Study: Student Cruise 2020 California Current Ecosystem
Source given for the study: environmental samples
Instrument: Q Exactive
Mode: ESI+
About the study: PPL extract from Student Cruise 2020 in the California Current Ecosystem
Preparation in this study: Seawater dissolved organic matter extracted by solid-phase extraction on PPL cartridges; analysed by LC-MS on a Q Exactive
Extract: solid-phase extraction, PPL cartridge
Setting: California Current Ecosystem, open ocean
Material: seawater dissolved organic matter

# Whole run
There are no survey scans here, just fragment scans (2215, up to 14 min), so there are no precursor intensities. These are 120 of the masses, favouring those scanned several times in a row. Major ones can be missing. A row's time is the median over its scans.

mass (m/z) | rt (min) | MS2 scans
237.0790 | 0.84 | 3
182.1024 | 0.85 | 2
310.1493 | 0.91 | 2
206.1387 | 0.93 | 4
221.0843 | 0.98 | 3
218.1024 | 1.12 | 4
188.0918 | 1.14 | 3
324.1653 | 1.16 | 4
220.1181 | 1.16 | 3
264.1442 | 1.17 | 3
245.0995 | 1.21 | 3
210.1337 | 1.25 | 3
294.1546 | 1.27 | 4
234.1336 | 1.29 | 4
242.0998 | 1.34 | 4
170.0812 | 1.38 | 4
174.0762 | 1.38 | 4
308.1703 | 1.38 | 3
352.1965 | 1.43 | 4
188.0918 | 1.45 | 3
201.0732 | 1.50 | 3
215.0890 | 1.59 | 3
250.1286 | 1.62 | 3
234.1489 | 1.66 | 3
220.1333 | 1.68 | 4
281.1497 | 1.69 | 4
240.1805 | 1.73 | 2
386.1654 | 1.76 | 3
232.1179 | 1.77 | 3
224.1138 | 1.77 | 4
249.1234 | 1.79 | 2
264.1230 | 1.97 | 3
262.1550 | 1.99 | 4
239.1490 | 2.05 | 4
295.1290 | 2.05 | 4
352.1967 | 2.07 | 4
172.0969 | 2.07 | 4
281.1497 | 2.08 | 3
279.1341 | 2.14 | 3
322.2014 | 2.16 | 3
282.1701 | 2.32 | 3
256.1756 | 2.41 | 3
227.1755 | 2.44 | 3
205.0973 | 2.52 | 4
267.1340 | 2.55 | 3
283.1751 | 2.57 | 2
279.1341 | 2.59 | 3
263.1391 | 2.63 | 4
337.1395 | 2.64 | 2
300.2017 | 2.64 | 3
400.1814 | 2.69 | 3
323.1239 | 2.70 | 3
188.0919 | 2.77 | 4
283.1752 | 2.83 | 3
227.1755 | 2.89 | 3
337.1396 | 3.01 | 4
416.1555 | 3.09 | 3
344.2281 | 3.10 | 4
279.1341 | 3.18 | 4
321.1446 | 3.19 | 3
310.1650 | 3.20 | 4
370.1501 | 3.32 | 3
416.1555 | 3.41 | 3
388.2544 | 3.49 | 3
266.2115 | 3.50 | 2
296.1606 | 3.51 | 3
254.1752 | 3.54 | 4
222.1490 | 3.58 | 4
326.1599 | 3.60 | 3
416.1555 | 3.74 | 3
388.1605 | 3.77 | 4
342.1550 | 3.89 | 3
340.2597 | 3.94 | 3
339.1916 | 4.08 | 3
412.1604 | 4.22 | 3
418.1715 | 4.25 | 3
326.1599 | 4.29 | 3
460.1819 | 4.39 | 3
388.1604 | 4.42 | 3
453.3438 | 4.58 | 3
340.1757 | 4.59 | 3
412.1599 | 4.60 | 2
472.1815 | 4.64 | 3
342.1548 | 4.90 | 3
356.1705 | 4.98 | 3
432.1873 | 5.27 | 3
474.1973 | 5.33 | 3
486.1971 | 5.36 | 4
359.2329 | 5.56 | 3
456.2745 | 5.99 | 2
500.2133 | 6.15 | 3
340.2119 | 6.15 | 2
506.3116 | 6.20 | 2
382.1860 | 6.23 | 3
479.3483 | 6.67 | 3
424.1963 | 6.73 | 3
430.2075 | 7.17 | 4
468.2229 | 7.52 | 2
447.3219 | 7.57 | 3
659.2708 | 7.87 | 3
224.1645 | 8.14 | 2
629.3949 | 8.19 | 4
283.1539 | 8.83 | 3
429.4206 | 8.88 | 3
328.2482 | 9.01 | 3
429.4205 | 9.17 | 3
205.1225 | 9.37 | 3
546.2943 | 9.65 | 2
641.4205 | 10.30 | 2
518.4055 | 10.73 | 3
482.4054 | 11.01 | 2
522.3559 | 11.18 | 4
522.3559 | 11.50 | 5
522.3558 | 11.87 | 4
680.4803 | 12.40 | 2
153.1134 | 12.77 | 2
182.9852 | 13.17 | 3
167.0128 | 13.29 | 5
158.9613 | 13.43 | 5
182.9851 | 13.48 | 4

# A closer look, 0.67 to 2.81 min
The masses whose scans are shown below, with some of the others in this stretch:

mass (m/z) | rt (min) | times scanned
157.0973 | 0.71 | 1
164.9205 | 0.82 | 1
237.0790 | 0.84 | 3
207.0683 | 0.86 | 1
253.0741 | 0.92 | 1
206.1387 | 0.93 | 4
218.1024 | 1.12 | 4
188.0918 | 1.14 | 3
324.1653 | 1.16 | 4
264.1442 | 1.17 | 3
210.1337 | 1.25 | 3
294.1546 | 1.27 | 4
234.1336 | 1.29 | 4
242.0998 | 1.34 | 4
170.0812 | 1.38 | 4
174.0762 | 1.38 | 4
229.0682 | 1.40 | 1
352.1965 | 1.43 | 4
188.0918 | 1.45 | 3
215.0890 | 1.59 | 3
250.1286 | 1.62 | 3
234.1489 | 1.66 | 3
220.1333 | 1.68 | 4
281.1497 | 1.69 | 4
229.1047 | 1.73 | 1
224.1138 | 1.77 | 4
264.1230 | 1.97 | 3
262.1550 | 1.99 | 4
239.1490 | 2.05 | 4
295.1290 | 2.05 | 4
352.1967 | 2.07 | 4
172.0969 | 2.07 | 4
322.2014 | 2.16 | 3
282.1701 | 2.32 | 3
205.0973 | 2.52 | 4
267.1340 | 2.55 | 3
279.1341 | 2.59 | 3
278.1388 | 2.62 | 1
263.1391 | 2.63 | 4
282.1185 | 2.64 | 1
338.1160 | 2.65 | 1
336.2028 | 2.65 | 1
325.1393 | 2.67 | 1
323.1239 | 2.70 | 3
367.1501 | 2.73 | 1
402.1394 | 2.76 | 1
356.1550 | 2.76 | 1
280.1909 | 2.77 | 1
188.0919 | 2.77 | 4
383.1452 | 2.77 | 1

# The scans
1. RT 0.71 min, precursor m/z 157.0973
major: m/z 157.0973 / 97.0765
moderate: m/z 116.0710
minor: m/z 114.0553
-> Precursor loses C2H4O2 to 97.0765. Likely formula C7H12N2O2 ([M+H]+, ion C7H13N2O2+).
Structure candidates for C7H12N2O2 [M+H]+, most likely first: 0.20 methyl 2-methyl-1,4,5,6-tetrahydropyrimidine-6-carboxylate, COC(=O)C1CCN=C(C)N1 | 0.80 something else

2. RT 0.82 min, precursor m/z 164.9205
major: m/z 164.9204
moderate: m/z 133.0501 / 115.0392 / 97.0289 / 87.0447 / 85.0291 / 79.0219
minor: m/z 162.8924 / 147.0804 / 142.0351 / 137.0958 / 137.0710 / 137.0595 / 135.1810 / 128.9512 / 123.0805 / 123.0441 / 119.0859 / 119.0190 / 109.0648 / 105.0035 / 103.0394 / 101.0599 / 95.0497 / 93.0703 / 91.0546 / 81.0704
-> No confident formula. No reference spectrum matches.

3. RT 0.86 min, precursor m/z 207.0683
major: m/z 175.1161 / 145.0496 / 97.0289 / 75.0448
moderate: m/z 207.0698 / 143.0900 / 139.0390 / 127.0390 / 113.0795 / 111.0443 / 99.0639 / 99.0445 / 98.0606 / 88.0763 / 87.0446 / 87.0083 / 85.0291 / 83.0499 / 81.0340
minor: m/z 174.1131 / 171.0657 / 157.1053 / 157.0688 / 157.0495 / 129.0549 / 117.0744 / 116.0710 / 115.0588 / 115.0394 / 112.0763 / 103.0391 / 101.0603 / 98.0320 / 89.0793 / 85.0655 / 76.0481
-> Fragments with one fitting formula: 99.0445 C5H7O2+, 87.0446 C4H7O2+, 87.0083 C3H3O3+, 85.0291 C4H5O2+, 75.0448 C3H7O2+. No confident formula. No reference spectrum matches.

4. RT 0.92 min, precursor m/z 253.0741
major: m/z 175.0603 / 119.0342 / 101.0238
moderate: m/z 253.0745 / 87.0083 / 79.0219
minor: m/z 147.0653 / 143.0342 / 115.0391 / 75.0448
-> Formula C9H16O6S ([M+H]+), rings plus double bonds: 2. No structure assigned.

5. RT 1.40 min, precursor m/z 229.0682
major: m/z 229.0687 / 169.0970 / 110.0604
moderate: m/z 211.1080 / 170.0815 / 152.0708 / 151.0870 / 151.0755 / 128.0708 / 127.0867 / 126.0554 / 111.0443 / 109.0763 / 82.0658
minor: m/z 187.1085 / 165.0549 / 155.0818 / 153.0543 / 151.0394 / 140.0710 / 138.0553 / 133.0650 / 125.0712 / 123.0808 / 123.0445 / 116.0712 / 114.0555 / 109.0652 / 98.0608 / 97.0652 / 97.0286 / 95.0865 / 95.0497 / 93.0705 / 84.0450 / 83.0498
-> Ion formula probably C8H14NaO6+. Much of the strong signal is not assigned to this ion.

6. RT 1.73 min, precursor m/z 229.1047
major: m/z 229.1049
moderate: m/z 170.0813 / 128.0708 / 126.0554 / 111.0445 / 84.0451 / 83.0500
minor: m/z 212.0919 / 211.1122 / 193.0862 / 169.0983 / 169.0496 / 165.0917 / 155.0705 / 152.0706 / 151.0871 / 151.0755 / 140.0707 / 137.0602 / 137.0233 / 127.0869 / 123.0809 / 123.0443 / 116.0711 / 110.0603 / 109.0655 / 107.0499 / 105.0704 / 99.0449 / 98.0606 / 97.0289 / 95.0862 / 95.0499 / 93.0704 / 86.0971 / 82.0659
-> Fragments with one fitting formula: 170.0813 C8H12NO3+, 151.0871 C8H11N2O+, 110.0603 C6H8NO+, 98.0606 C5H8NO+, 86.0971 C5H12N+. Commonly read as 86.0971 (leucine or isoleucine immonium), though other structures fit. No confident formula. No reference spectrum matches.

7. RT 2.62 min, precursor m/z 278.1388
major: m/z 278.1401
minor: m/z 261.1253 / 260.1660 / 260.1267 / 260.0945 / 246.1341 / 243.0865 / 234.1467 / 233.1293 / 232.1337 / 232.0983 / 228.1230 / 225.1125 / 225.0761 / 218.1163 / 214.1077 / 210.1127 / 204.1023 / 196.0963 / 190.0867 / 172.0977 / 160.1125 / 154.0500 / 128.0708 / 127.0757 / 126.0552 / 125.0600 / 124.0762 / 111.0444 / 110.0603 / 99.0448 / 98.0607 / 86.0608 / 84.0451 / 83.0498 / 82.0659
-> Precursor loses CH2O2 to 232.1337, C2H6O to 232.0983. The ion is C15H20NO4+.

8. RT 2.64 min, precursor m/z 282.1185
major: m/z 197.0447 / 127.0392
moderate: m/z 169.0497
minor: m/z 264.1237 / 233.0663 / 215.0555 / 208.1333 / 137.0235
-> Likely formula C10H16O8 ([M+NH4]+, ion C10H20NO8+).

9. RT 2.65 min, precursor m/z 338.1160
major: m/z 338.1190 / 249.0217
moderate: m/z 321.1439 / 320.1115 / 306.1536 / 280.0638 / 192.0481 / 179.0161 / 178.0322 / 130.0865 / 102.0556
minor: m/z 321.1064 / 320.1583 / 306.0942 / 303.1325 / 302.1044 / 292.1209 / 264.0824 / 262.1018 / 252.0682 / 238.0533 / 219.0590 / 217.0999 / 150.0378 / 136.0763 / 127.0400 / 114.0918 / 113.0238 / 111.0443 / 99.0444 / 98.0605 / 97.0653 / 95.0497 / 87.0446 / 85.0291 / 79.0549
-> Ion formula probably C15H20N3O4S+.

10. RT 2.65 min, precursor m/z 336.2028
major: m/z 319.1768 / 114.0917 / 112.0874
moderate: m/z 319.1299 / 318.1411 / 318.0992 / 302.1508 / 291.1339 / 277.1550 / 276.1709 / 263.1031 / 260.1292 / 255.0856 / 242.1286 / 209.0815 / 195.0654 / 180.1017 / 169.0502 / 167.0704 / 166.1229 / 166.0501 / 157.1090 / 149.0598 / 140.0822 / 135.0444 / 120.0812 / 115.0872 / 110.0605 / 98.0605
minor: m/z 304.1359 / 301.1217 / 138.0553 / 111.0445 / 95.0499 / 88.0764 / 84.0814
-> Precursor loses NH3 to 319.1768. Fragments with one fitting formula: 157.1090 C6H13N4O+, 140.0822 C6H10N3O+, 120.0812 C8H10N+, 114.0917 C6H12NO+, 112.0874 C5H10N3+. Commonly read as 120.0812 (phenylalanine immonium), though other structures fit. Ranked ion formulas (unconfirmed): C16H26N5O3+, score 0.83. Top candidate: [M+H]+ of C16H25N5O3. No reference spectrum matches.

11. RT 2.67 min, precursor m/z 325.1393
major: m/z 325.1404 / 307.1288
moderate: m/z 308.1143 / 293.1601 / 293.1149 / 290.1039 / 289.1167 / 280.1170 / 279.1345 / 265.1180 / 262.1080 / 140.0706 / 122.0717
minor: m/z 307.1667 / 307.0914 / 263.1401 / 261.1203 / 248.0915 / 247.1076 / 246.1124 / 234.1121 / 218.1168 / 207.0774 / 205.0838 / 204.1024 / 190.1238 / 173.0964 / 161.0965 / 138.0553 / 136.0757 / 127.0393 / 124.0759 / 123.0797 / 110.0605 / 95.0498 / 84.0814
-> Precursor loses NH3 to 308.1143, H2O to 307.1288, CH4O to 293.1149, CH2O2 to 279.1345. The ion is C15H21N2O6+.

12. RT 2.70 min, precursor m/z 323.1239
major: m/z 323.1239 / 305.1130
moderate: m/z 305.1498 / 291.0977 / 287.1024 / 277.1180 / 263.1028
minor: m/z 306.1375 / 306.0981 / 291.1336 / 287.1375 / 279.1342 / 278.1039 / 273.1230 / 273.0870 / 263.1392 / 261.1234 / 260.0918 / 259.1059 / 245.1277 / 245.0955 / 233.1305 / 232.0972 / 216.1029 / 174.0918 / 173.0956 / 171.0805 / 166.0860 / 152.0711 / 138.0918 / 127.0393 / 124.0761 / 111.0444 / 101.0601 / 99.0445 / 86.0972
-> Precursor loses NH3 to 306.0981, CH4O to 291.0977, CH3NO to 278.1039, C2H4O2 to 263.1028. The ion is C15H19N2O6+.

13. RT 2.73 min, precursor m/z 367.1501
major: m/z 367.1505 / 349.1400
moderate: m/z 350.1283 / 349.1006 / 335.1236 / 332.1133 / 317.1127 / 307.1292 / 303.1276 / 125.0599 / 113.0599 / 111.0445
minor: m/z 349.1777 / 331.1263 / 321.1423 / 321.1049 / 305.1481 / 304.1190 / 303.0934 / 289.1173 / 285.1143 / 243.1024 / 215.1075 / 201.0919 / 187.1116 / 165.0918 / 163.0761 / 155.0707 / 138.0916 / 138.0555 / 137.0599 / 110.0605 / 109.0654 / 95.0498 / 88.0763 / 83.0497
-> Precursor loses H2O to 349.1400, H2O + NH3 to 332.1133, C2H4O2 to 307.1292. Likely formula C17H22N2O7 ([M+H]+, ion C17H23N2O7+).

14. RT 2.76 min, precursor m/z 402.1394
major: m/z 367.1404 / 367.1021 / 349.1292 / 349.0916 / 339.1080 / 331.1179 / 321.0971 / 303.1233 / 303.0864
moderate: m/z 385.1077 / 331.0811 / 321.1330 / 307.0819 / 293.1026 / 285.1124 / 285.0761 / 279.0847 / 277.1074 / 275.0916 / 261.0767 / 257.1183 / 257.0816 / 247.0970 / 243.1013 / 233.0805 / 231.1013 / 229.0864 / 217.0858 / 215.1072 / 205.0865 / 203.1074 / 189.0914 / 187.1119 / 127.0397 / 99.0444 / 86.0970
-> Likely formula C17H20O10 ([M+NH4]+, ion C17H24NO10+).

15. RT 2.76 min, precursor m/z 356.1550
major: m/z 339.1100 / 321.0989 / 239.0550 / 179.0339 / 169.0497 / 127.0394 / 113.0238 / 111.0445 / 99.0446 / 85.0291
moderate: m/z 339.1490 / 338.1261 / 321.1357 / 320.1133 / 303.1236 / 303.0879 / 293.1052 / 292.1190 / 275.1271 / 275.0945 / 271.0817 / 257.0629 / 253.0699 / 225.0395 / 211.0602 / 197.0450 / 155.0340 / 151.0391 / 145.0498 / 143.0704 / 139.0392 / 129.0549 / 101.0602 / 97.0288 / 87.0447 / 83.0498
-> Likely formula C13H22O10 ([M+NH4]+, ion C13H26NO10+).

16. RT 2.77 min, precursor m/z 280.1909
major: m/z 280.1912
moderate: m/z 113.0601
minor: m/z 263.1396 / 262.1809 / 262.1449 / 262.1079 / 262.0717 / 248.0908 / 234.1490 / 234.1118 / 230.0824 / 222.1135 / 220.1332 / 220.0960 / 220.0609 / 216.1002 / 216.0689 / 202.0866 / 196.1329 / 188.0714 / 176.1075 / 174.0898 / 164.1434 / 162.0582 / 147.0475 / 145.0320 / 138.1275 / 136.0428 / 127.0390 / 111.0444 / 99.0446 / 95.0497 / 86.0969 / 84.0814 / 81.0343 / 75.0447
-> Precursor loses H2O to 262.1809, C2H6O to 234.1490. Ion formula probably C16H26NO3+. A better scan would help confirm this.

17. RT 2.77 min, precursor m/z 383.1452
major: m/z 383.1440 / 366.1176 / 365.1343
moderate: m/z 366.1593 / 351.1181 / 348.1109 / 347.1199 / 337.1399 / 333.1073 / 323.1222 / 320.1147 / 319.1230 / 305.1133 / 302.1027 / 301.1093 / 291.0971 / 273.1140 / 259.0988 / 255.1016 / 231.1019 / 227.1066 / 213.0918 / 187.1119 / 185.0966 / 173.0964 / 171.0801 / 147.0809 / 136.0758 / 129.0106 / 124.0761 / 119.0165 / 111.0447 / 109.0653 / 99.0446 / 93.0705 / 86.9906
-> Precursor loses CH2O2 to 337.1399. The ion is C17H23N2O8+. A better scan would help confirm this.

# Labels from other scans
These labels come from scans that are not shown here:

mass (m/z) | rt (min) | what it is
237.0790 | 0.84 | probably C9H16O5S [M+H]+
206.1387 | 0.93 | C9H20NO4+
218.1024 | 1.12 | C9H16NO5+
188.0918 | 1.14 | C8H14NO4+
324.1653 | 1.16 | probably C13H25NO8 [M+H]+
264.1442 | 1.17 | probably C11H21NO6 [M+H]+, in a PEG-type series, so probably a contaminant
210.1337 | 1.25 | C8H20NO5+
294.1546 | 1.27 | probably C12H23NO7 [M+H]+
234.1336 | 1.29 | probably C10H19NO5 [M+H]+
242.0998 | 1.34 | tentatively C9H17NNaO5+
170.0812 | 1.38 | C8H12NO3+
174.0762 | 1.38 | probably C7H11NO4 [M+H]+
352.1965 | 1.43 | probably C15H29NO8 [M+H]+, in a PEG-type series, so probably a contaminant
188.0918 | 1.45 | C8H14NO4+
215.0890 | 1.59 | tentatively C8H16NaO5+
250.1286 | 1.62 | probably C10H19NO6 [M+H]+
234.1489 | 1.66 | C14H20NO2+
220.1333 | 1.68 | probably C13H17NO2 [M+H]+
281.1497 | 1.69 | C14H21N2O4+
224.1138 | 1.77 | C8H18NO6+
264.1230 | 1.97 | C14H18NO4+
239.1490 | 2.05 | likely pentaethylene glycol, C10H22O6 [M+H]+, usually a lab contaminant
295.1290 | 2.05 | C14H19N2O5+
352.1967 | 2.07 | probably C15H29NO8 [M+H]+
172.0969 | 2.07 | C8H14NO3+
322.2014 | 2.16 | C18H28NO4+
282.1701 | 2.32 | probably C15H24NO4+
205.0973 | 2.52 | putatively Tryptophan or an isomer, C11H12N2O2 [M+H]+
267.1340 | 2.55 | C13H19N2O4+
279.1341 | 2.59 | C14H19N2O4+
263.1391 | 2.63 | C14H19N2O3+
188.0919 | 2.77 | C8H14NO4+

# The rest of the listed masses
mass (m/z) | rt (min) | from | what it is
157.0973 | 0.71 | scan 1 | probably C7H12N2O2 [M+H]+
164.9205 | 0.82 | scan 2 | no label
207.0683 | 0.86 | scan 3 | no label
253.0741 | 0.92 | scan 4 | probably C9H16O6S [M+H]+
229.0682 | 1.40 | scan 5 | tentatively C8H14NaO6+ (the spectrum may be mixed)
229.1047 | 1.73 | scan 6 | no label
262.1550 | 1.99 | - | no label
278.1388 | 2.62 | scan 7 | C15H20NO4+
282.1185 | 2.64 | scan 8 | probably C10H16O8 [M+NH4]+
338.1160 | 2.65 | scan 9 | tentatively C15H20N3O4S+
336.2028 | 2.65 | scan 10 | no label
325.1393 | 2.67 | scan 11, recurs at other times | C15H21N2O6+ (perhaps background, or a peak's tail)
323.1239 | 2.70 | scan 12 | probably C15H19N2O6+
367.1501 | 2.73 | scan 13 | probably C17H22N2O7 [M+H]+
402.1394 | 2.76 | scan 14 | probably C17H20O10 [M+NH4]+
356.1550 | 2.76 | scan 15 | probably C13H22O10 [M+NH4]+
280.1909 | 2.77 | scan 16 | tentatively C16H26NO3+
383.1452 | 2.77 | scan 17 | probably C17H23N2O8+